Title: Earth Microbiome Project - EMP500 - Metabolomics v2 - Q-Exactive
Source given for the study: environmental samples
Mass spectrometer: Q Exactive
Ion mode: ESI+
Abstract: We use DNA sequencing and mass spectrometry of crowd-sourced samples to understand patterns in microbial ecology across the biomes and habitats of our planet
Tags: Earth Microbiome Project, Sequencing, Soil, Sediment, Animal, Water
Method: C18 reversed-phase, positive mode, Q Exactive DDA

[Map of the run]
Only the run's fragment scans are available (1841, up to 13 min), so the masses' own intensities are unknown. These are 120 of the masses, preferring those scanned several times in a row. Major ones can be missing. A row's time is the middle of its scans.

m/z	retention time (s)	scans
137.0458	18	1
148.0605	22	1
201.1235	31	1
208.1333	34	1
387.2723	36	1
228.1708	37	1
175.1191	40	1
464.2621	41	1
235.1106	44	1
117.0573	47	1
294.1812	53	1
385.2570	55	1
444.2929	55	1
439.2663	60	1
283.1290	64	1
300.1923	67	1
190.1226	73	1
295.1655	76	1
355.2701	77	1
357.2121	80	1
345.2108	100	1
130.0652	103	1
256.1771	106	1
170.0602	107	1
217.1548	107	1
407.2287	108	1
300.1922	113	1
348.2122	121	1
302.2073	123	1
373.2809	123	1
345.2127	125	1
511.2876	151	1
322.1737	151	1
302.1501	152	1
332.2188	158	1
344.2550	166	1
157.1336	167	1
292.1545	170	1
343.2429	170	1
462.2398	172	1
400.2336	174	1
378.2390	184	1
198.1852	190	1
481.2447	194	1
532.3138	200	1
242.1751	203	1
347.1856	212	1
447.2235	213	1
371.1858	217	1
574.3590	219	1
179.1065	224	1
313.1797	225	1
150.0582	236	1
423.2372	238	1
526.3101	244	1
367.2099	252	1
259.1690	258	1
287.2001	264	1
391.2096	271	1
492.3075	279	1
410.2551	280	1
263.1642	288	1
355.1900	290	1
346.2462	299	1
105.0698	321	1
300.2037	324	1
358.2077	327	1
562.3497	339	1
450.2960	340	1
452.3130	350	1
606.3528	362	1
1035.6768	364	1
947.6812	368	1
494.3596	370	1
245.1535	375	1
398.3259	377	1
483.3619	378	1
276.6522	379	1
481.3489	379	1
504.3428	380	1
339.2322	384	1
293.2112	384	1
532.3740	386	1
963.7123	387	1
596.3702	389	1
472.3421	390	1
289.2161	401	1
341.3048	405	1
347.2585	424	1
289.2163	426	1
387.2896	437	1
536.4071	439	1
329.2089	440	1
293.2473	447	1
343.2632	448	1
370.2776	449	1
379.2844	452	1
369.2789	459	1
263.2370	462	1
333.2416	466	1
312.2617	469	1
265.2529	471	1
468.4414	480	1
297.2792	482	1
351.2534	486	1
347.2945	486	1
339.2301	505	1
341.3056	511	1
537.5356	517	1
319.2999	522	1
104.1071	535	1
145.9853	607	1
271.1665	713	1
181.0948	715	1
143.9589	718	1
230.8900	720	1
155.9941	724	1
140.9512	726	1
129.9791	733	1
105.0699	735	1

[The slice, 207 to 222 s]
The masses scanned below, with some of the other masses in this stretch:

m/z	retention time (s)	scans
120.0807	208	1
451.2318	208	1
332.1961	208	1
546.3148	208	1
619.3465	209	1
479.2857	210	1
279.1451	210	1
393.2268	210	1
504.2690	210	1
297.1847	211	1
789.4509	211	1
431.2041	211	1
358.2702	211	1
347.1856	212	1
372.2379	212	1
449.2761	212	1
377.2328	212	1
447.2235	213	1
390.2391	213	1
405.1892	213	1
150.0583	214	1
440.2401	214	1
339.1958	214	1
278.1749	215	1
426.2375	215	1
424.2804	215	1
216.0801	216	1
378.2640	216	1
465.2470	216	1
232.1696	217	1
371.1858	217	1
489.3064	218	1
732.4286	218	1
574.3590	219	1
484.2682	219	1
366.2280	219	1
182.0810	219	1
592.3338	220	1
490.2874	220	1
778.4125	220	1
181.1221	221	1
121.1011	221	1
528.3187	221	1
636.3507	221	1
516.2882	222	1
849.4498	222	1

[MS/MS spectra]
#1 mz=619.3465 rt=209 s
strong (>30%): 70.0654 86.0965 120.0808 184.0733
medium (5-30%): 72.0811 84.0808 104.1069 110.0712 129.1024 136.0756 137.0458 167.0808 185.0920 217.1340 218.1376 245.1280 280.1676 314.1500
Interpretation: Small ions: 137.0458 C5H5N4O+, 136.0756 C8H10NO+, 129.1024 C6H13N2O+, 120.0808 C8H10N+, 110.0712 C5H8N3+, 104.1069 C5H14NO+, 86.0965 C5H12N+, 84.0808 C5H10N+, 72.0811 C4H10N+, 70.0654 C4H8N+. Commonly read as 120.0808 (phenylalanine immonium), 104.1069 (choline), 70.0654 (proline immonium), though other structures fit. No confident formula. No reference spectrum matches.

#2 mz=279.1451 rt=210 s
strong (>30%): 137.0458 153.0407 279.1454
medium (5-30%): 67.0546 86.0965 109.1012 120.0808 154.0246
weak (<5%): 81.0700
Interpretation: Formula candidates: C13H19N4O3+, score 0.52. Top candidate: [M+H]+ of C13H18N4O3. Assuming C13H19N4O3+: peaks explained: 154.0246 C5H4N3O3+, 153.0407 C5H5N4O2+, 137.0458 C5H5N4O+, 120.0808 C8H10N+, 109.1012 C8H13+, 86.0965 C5H12N+, 81.0700 C6H9+, 67.0546 C5H7+. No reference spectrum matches.

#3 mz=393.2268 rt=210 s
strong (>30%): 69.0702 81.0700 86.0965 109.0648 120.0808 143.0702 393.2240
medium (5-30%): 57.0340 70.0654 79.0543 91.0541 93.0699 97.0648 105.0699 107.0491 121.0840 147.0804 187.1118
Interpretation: Small ions: 143.0702 C7H11O3+, 120.0808 C8H10N+, 109.0648 C7H9O+, 107.0491 C7H7O+, 105.0699 C8H9+, 97.0648 C6H9O+, 93.0699 C7H9+, 91.0541 C7H7+, 86.0965 C5H12N+, 81.0700 C6H9+, 79.0543 C6H7+, 70.0654 C4H8N+, 69.0702 C5H9+, 57.0340 C3H5O+. Commonly read as 120.0808 (phenylalanine immonium), 91.0541 (benzyl or tropylium), 70.0654 (proline immonium), though other structures fit. No confident formula. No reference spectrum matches.

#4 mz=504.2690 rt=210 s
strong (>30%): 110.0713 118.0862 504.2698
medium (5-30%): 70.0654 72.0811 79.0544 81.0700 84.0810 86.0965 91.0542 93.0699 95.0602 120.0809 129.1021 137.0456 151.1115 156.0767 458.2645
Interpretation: Mass differences fit CH2O2 to 458.2645. Small ions: 156.0767 C6H10N3O2+, 151.1115 C10H15O+, 137.0456 C5H5N4O+, 129.1021 C6H13N2O+, 120.0809 C8H10N+, 118.0862 C5H12NO2+, 110.0713 C5H8N3+, 95.0602 C5H7N2+, 93.0699 C7H9+, 91.0542 C7H7+, 86.0965 C5H12N+, 84.0810 C5H10N+, 81.0700 C6H9+, 79.0544 C6H7+, 72.0811 C4H10N+, 70.0654 C4H8N+. Commonly read as 120.0809 (phenylalanine immonium), 110.0713 (histidine immonium), 70.0654 (proline immonium), though other structures fit. Formula candidates: C26H38N3O7+, score 0.40. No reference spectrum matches.

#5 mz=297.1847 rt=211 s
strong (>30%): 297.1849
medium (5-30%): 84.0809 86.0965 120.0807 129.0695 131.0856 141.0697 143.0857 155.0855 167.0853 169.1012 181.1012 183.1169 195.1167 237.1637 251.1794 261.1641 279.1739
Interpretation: Mass differences fit H2O to 279.1739, 2 H2O to 261.1641, CH2O2 to 251.1794, C2H4O2 to 237.1637. Small ions: 169.1012 C13H13+, 155.0855 C12H11+, 143.0857 C11H11+, 141.0697 C11H9+, 131.0856 C10H11+, 129.0695 C10H9+, 120.0807 C8H10N+, 86.0965 C5H12N+, 84.0809 C5H10N+. Commonly read as 120.0807 (phenylalanine immonium), 86.0965 (leucine or isoleucine immonium), 84.0809 (lysine or pipecolate immonium), though other structures fit. No confident formula. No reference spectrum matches.

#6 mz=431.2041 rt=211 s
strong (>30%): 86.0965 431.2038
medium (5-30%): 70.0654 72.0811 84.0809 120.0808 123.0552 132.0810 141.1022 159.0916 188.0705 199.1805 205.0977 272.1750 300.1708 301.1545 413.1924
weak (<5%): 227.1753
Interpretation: Formula candidates: C20H27N6O5+, score 0.59. Top candidate: [M+H]+ of C20H26N6O5. Assuming C20H27N6O5+: fragments: 413.1924 C20H25N6O4+, 301.1545 C17H21N2O3+, 300.1708 C17H22N3O2+, 272.1750 C16H22N3O+, 227.1753 C12H23N2O2+, 205.0977 C11H13N2O2+, 188.0705 C11H10NO2+, 159.0916 C10H11N2+, 141.1022 C7H13N2O+, 132.0810 C9H10N+, 123.0552 C6H7N2O+, 120.0808 C8H10N+, 86.0965 C5H12N+, 84.0809 C5H10N+, 72.0811 C4H10N+, 70.0654 C4H8N+. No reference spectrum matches.

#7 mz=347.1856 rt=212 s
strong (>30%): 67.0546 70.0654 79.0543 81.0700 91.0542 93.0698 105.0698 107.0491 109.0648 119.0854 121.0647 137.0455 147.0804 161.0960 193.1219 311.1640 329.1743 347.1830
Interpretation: Mass differences fit H2O to 329.1743, 2 H2O to 311.1640. Small ions: 137.0455 C5H5N4O+, 121.0647 C8H9O+, 119.0854 C9H11+, 109.0648 C7H9O+, 107.0491 C7H7O+, 105.0698 C8H9+, 93.0698 C7H9+, 91.0542 C7H7+, 81.0700 C6H9+, 79.0543 C6H7+, 70.0654 C4H8N+, 67.0546 C5H7+. Commonly read as 91.0542 (benzyl or tropylium), 70.0654 (proline immonium), though other structures fit. No confident formula. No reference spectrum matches.

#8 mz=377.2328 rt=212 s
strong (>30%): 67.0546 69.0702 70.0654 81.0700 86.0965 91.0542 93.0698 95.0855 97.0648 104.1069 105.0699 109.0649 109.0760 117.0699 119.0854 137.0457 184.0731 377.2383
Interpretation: Small ions: 137.0457 C5H5N4O+, 119.0854 C9H11+, 117.0699 C9H9+, 109.0760 C6H9N2+, 109.0649 C7H9O+, 105.0699 C8H9+, 104.1069 C5H14NO+, 97.0648 C6H9O+, 95.0855 C7H11+, 93.0698 C7H9+, 91.0542 C7H7+, 86.0965 C5H12N+, 81.0700 C6H9+, 70.0654 C4H8N+, 69.0702 C5H9+, 67.0546 C5H7+. Commonly read as 104.1069 (choline), 91.0542 (benzyl or tropylium), 70.0654 (proline immonium), though other structures fit. No confident formula. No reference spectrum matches.

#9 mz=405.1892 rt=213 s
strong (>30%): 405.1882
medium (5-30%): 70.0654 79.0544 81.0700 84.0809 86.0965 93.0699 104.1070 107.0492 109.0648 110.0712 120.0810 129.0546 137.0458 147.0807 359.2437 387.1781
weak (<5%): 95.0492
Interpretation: Mass differences fit H2O to 387.1781. Small ions: 137.0458 C5H5N4O+, 129.0546 C6H9O3+, 120.0810 C8H10N+, 110.0712 C5H8N3+, 109.0648 C7H9O+, 107.0492 C7H7O+, 104.1070 C5H14NO+, 95.0492 C6H7O+, 93.0699 C7H9+, 86.0965 C5H12N+, 84.0809 C5H10N+, 81.0700 C6H9+, 79.0544 C6H7+, 70.0654 C4H8N+. Commonly read as 120.0810 (phenylalanine immonium), 110.0712 (histidine immonium), 104.1070 (choline), though other structures fit. No confident formula. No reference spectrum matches.

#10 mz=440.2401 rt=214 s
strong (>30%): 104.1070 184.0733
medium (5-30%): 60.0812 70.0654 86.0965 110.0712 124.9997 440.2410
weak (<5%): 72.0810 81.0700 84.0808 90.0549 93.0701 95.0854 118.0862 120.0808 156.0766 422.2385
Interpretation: A weak lead: PC 11:0, C19H38NO8P, [M+H]+.
Peaks: 60.0812 C3H10N+ | 70.0654 C4H8N+ | 72.0810 C4H10N+ | 81.0700 C6H9+ | 84.0808 C5H10N+ | 86.0965 C5H12N+ | 90.0549 C3H8NO2+ | 104.1070 C5H14NO+ | 118.0862 C5H12NO2+ | 120.0808 C8H10N+ | 124.9997 C2H6O4P+ | 184.0733 C5H15NO4P+ | 440.2410 C19H39NO8P+ (precursor)

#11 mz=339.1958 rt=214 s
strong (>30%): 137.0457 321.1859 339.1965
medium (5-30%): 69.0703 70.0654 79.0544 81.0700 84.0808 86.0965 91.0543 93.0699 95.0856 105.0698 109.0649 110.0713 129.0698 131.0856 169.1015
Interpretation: Mass differences fit H2O to 321.1859. Formula candidates: C15H27N6OS+, score 0.66. Top candidate: [M+H]+ of C15H26N6OS. Assuming C15H27N6OS+: fragment formulas: 321.1859 C15H25N6S+, 137.0457 C5H5N4O+, 131.0856 C10H11+, 129.0698 C10H9+, 110.0713 C5H8N3+, 109.0649 C7H9O+, 105.0698 C8H9+, 95.0856 C7H11+, 93.0699 C7H9+, 91.0543 C7H7+, 86.0965 C5H12N+, 84.0808 C5H10N+, 81.0700 C6H9+, 79.0544 C6H7+, 70.0654 C4H8N+, 69.0703 C5H9+. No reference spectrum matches.

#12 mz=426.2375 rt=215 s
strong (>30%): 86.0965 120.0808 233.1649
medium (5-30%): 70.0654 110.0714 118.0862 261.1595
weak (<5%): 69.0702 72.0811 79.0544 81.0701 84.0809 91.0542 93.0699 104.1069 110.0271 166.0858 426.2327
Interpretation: C24H32N3O4+; most likely C24H31N3O4 as [M+H]+. No structure assigned. Class: Polypeptides.
Ranked candidates for C24H31N3O4 [M+H]+: Phe-Leu-Phe, CC(C)CC(NC(=O)C(N)Cc1ccccc1)C(=O)NC(Cc1ccccc1)C(=O)O: 0.25 | Leu-Phe-Phe, CC(C)CC(N)C(=O)NC(Cc1ccccc1)C(=O)NC(Cc1ccccc1)C(=O)O: 0.14 | Phe-Phe-Leu, CC(C)CC(NC(=O)C(Cc1ccccc1)NC(=O)C(N)Cc1ccccc1)C(=O)O: 0.04 | Phe-Ile-Phe, CCC(C)C(NC(=O)C(N)Cc1ccccc1)C(=O)NC(Cc1ccccc1)C(=O)O: 0.03 | none of these: 0.54
Peaks: 69.0702 C5H9+ | 70.0654 C4H8N+ | 84.0809 C5H10N+ | 86.0965 C5H12N+ | 104.1069 C5H14NO+ | 110.0714 C5H8N3+ | 118.0862 C5H12NO2+ | 120.0808 C8H10N+ | 233.1649 C14H21N2O+ | 261.1595 C15H21N2O2+

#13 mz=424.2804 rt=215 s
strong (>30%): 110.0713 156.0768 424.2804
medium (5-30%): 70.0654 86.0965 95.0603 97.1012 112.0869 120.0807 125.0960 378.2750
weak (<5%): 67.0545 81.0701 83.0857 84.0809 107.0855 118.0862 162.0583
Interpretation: C22H38N3O5+; most likely C22H37N3O5 as [M+H]+. No structure assigned. Class: Carboxylic acids and derivatives.
Ranked candidates for C22H37N3O5 [M+H]+: O=C(O)CCCCCCCCCCCCCCC(=O)NC(Cc1cnc[nH]1)C(=O)O (in silico): 0.21 | none of these: 0.79
Peaks: 67.0545 C5H7+ | 70.0654 C4H8N+ | 81.0701 C6H9+ | 83.0857 C6H11+ | 84.0809 C5H10N+ | 86.0965 C5H12N+ | 95.0603 C5H7N2+ | 97.1012 C7H13+ | 107.0855 C8H11+ | 110.0713 C5H8N3+ | 112.0869 C5H10N3+ | 118.0862 C5H12NO2+ | 120.0807 C8H10N+ | 125.0960 C8H13O+ | 156.0768 C6H10N3O2+ | 378.2750 C21H36N3O3+ (CH2O2 lost) | 424.2804 C22H38N3O5+ (precursor)

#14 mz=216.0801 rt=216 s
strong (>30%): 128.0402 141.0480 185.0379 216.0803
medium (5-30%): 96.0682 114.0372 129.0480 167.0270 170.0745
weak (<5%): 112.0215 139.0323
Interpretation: [M+H]+ of C8H13N3O2S; best candidate, uncertain: Ovothiol B, CNC(Cc1c(S)ncn1C)C(=O)O. Class: Carboxylic acids and derivatives.
Ranked candidates for C8H13N3O2S [M+H]+: Ovothiol B, CNC(Cc1c(S)ncn1C)C(=O)O: 0.56 | none of these: 0.44
Peaks: 114.0372 C5H8NS+ | 129.0480 C5H9N2S+ (C3H5NO2 lost) | 139.0323 C6H7N2S+ (C2H7NO2 lost) | 141.0480 C6H9N2S+ (C2H5NO2 lost) | 167.0270 C7H7N2OS+ | 170.0745 C7H12N3S+ (CH2O2 lost) | 185.0379 C7H9N2O2S+ (CH5N lost) | 216.0803 C8H14N3O2S+ (precursor)

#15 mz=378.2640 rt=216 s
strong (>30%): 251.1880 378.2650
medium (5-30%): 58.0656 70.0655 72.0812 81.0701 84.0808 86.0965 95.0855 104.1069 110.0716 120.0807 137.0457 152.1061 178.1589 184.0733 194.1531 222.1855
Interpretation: Composition C22H36NO4+; not identified further.
Peaks: 58.0656 C3H8N+ | 70.0655 C4H8N+ | 72.0812 C4H10N+ | 81.0701 C6H9+ | 84.0808 C5H10N+ | 86.0965 C5H12N+ | 95.0855 C7H11+ | 104.1069 C5H14NO+ | 120.0807 C8H10N+ | 152.1061 C9H14NO+ | 178.1589 C12H20N+ | 194.1531 C12H20NO+ | 222.1855 C14H24NO+ | 251.1880 C15H25NO2+• | 378.2650 C22H36NO4+ (precursor)

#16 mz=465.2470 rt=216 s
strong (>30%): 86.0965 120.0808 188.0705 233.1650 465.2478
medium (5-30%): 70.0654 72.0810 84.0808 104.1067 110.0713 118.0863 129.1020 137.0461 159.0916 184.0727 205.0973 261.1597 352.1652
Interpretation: C26H33N4O4+; most likely C26H32N4O4 as [M+H]+. No structure assigned.
Peaks: 70.0654 C4H8N+ | 72.0810 C4H10N+ | 84.0808 C5H10N+ | 86.0965 C5H12N+ | 104.1067 C5H14NO+ | 110.0713 C5H8N3+ | 118.0863 C5H12NO2+ | 120.0808 C8H10N+ | 129.1020 C6H13N2O+ | 137.0461 C5H5N4O+ | 159.0916 C10H11N2+ | 188.0705 C11H10NO2+ | 205.0973 C11H13N2O2+ | 233.1650 C14H21N2O+ | 261.1597 C15H21N2O2+ | 352.1652 C20H22N3O3+ | 465.2478 C26H33N4O4+ (precursor)

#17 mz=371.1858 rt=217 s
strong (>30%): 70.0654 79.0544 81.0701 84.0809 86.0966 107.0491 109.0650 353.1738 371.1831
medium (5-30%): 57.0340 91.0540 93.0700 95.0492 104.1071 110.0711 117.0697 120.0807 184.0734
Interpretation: Formula candidates: C15H27N6O3S+, score 0.70. Top candidate: [M+H]+ of C15H26N6O3S. Assuming C15H27N6O3S+: fragment formulas: 353.1738 C15H25N6O2S+, 120.0807 C8H10N+, 117.0697 C9H9+, 110.0711 C5H8N3+, 109.0650 C7H9O+, 107.0491 C7H7O+, 104.1071 C5H14NO+, 95.0492 C6H7O+, 93.0700 C7H9+, 91.0540 C7H7+, 86.0966 C5H12N+, 84.0809 C5H10N+, 81.0701 C6H9+, 79.0544 C6H7+, 70.0654 C4H8N+, 57.0340 C3H5O+. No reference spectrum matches.

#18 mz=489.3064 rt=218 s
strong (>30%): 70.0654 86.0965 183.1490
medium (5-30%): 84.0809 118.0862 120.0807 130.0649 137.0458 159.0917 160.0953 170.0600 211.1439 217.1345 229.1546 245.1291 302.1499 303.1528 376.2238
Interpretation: C26H41N4O5+; most likely C26H40N4O5 as [M+H]+. No structure assigned. Class: Polypeptides.
Ranked candidates for C26H40N4O5 [M+H]+: CCC(C)C(NC(=O)C(NC(=O)C1CCCN1C(=O)C(N)Cc1ccccc1)C(C)CC)C(=O)O (in silico): 0.08 | CCC(C)C(NC(=O)C1CCCN1C(=O)C(N)Cc1ccccc1)C(=O)NC(CC(C)C)C(=O)O (in silico): 0.04 | CCC(C)C(NC(=O)C(CC(C)C)NC(=O)C1CCCN1C(=O)C(N)Cc1ccccc1)C(=O)O (in silico): 0.03 | none of these: 0.85
Peaks: 70.0654 C4H8N+ | 84.0809 C5H10N+ | 86.0965 C5H12N+ | 118.0862 C5H12NO2+ | 120.0807 C8H10N+ | 130.0649 C9H8N+ | 137.0458 C5H5N4O+ | 159.0917 C10H11N2+ | 170.0600 C11H8NO+ | 183.1490 C10H19N2O+ | 211.1439 C11H19N2O2+ | 229.1546 C11H21N2O3+ | 245.1291 C14H17N2O2+ | 302.1499 C16H20N3O3+ | 376.2238 C20H30N3O4+

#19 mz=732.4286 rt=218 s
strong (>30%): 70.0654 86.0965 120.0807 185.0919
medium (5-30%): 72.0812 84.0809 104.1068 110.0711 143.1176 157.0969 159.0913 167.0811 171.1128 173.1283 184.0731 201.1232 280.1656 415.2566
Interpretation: C36H58N7O9+; most likely C36H57N7O9 as [M+H]+. No structure assigned.
Peaks: 70.0654 C4H8N+ | 72.0812 C4H10N+ | 84.0809 C5H10N+ | 86.0965 C5H12N+ | 104.1068 C5H14NO+ | 110.0711 C5H8N3+ | 120.0807 C8H10N+ | 143.1176 C7H15N2O+ | 157.0969 C7H13N2O2+ | 159.0913 C10H11N2+ | 167.0811 C8H11N2O2+ | 171.1128 C8H15N2O2+ | 173.1283 C8H17N2O2+ | 185.0919 C8H13N2O3+ | 201.1232 C9H17N2O3+ | 280.1656 C14H22N3O3+

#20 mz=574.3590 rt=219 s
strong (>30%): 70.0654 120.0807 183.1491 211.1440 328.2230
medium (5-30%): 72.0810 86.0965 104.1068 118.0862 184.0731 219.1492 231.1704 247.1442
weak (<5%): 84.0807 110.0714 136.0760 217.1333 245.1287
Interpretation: C30H48N5O6+; most likely C30H47N5O6 as [M+H]+. No structure assigned. Class: Polypeptides.
Peaks: 70.0654 C4H8N+ | 72.0810 C4H10N+ | 86.0965 C5H12N+ | 104.1068 C5H14NO+ | 118.0862 C5H12NO2+ | 120.0807 C8H10N+ | 183.1491 C10H19N2O+ | 211.1440 C11H19N2O2+ | 217.1333 C13H17N2O+ | 219.1492 C13H19N2O+ | 231.1704 C11H23N2O3+ | 247.1442 C14H19N2O2+ | 328.2230 C16H30N3O4+

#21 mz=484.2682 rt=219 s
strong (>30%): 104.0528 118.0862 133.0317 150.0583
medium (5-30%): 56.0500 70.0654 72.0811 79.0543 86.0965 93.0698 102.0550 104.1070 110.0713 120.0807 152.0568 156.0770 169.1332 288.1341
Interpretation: Small ions: 156.0770 C6H10N3O2+, 120.0807 C8H10N+, 118.0862 C5H12NO2+, 110.0713 C5H8N3+, 104.1070 C5H14NO+, 102.0550 C4H8NO2+, 93.0698 C7H9+, 86.0965 C5H12N+, 79.0543 C6H7+, 72.0811 C4H10N+, 70.0654 C4H8N+, 56.0500 C3H6N+. Commonly read as 120.0807 (phenylalanine immonium), 70.0654 (proline immonium), though other structures fit. No confident formula. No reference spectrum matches.

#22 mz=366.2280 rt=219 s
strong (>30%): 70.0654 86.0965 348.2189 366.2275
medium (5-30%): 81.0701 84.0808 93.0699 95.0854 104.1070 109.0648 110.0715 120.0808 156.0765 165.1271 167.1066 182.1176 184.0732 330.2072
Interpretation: Mass differences fit 2 H2O to 330.2072. Small ions: 156.0765 C6H10N3O2+, 120.0808 C8H10N+, 110.0715 C5H8N3+, 109.0648 C7H9O+, 104.1070 C5H14NO+, 95.0854 C7H11+, 93.0699 C7H9+, 86.0965 C5H12N+, 84.0808 C5H10N+, 81.0701 C6H9+, 70.0654 C4H8N+. Commonly read as 120.0808 (phenylalanine immonium), 110.0715 (histidine immonium), 104.1070 (choline), though other structures fit. No confident formula. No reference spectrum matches.

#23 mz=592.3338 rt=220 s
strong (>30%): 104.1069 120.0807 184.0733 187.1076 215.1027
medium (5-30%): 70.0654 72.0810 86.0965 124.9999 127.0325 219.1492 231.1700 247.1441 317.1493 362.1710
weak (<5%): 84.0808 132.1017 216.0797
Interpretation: Small ions: 120.0807 C8H10N+, 104.1069 C5H14NO+, 86.0965 C5H12N+, 72.0810 C4H10N+, 70.0654 C4H8N+. Commonly read as 120.0807 (phenylalanine immonium), 104.1069 (choline), though other structures fit. No confident formula. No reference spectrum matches.

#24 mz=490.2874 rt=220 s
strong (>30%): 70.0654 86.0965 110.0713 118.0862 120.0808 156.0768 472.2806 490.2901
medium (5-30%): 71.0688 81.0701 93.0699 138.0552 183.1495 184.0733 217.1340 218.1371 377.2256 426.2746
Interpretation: Small ions: 156.0768 C6H10N3O2+, 138.0552 C7H8NO2+, 120.0808 C8H10N+, 118.0862 C5H12NO2+, 110.0713 C5H8N3+, 93.0699 C7H9+, 86.0965 C5H12N+, 81.0701 C6H9+, 70.0654 C4H8N+. Commonly read as 120.0808 (phenylalanine immonium), 110.0713 (histidine immonium), 70.0654 (proline immonium), though other structures fit. No confident formula. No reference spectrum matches.

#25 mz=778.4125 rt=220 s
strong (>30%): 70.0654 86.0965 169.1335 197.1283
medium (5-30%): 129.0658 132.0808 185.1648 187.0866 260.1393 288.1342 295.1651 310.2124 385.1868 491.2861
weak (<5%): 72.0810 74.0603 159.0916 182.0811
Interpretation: C40H56N7O9+; most likely C40H55N7O9 as [M+H]+. No structure assigned. A better scan would help confirm this.
Ranked candidates for C40H55N7O9 [M+H]+: CCC(C)C(N)C(=O)NC(C(=O)NC(Cc1ccc(O)cc1)C(=O)N1CCCC1C(=O)NC(Cc1c[nH]c2ccccc12)C(=O)NC(C(=O)O)C(C)O)C(C)C: 0.09 | CC(C)CC(N)C(=O)NC(C(=O)NC(Cc1ccc(O)cc1)C(=O)N1CCCC1C(=O)NC(Cc1c[nH]c2ccccc12)C(=O)NC(C(=O)O)C(C)O)C(C)C (in silico): 0.04 | none of these: 0.87
Peaks: 70.0654 C4H8N+ | 72.0810 C4H10N+ | 86.0965 C5H12N+ | 129.0658 C5H9N2O2+ | 132.0808 C9H10N+ | 159.0916 C10H11N2+ | 169.1335 C9H17N2O+ | 182.0811 C9H12NO3+ | 185.1648 C10H21N2O+ | 187.0866 C11H11N2O+ | 197.1283 C10H17N2O2+ | 260.1393 C14H18N3O2+ | 288.1342 C15H18N3O3+ | 295.1651 C15H23N2O4+ | 310.2124 C16H28N3O3+ | 491.2861 C25H39N4O6+

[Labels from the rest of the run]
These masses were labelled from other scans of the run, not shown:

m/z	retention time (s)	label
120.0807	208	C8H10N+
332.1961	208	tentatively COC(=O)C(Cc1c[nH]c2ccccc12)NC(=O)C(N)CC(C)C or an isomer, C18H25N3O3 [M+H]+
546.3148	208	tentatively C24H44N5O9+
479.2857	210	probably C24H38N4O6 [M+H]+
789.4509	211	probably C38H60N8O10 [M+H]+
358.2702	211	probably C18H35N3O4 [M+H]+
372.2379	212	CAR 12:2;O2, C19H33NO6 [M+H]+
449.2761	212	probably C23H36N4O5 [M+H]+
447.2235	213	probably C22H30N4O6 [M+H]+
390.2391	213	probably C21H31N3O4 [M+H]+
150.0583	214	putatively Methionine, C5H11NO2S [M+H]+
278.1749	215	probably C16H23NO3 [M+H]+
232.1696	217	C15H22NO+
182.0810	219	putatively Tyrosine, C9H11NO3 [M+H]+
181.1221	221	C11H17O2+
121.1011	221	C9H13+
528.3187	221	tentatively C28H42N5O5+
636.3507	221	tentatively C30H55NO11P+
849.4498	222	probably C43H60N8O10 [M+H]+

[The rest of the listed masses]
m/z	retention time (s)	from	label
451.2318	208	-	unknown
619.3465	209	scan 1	unknown
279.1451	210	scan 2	unknown
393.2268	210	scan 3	unknown
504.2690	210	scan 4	unknown
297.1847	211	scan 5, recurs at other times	unknown (perhaps background, or a peak's tail)
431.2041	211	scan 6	unknown
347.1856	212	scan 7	unknown
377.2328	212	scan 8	unknown
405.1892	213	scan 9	unknown
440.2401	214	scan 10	tentatively PC 11:0, C19H38NO8P [M+H]+
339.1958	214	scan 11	unknown
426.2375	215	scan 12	probably C24H31N3O4 [M+H]+
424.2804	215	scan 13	probably C22H37N3O5 [M+H]+
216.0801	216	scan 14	tentatively Ovothiol B, C8H13N3O2S [M+H]+
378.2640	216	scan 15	C22H36NO4+
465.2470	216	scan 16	probably C26H32N4O4 [M+H]+
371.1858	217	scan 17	unknown
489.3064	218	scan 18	probably C26H40N4O5 [M+H]+
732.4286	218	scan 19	probably C36H57N7O9 [M+H]+
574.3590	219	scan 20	probably C30H47N5O6 [M+H]+
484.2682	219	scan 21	unknown
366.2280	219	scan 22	unknown
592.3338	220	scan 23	unknown
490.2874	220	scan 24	unknown
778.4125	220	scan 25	probably C40H55N7O9 [M+H]+
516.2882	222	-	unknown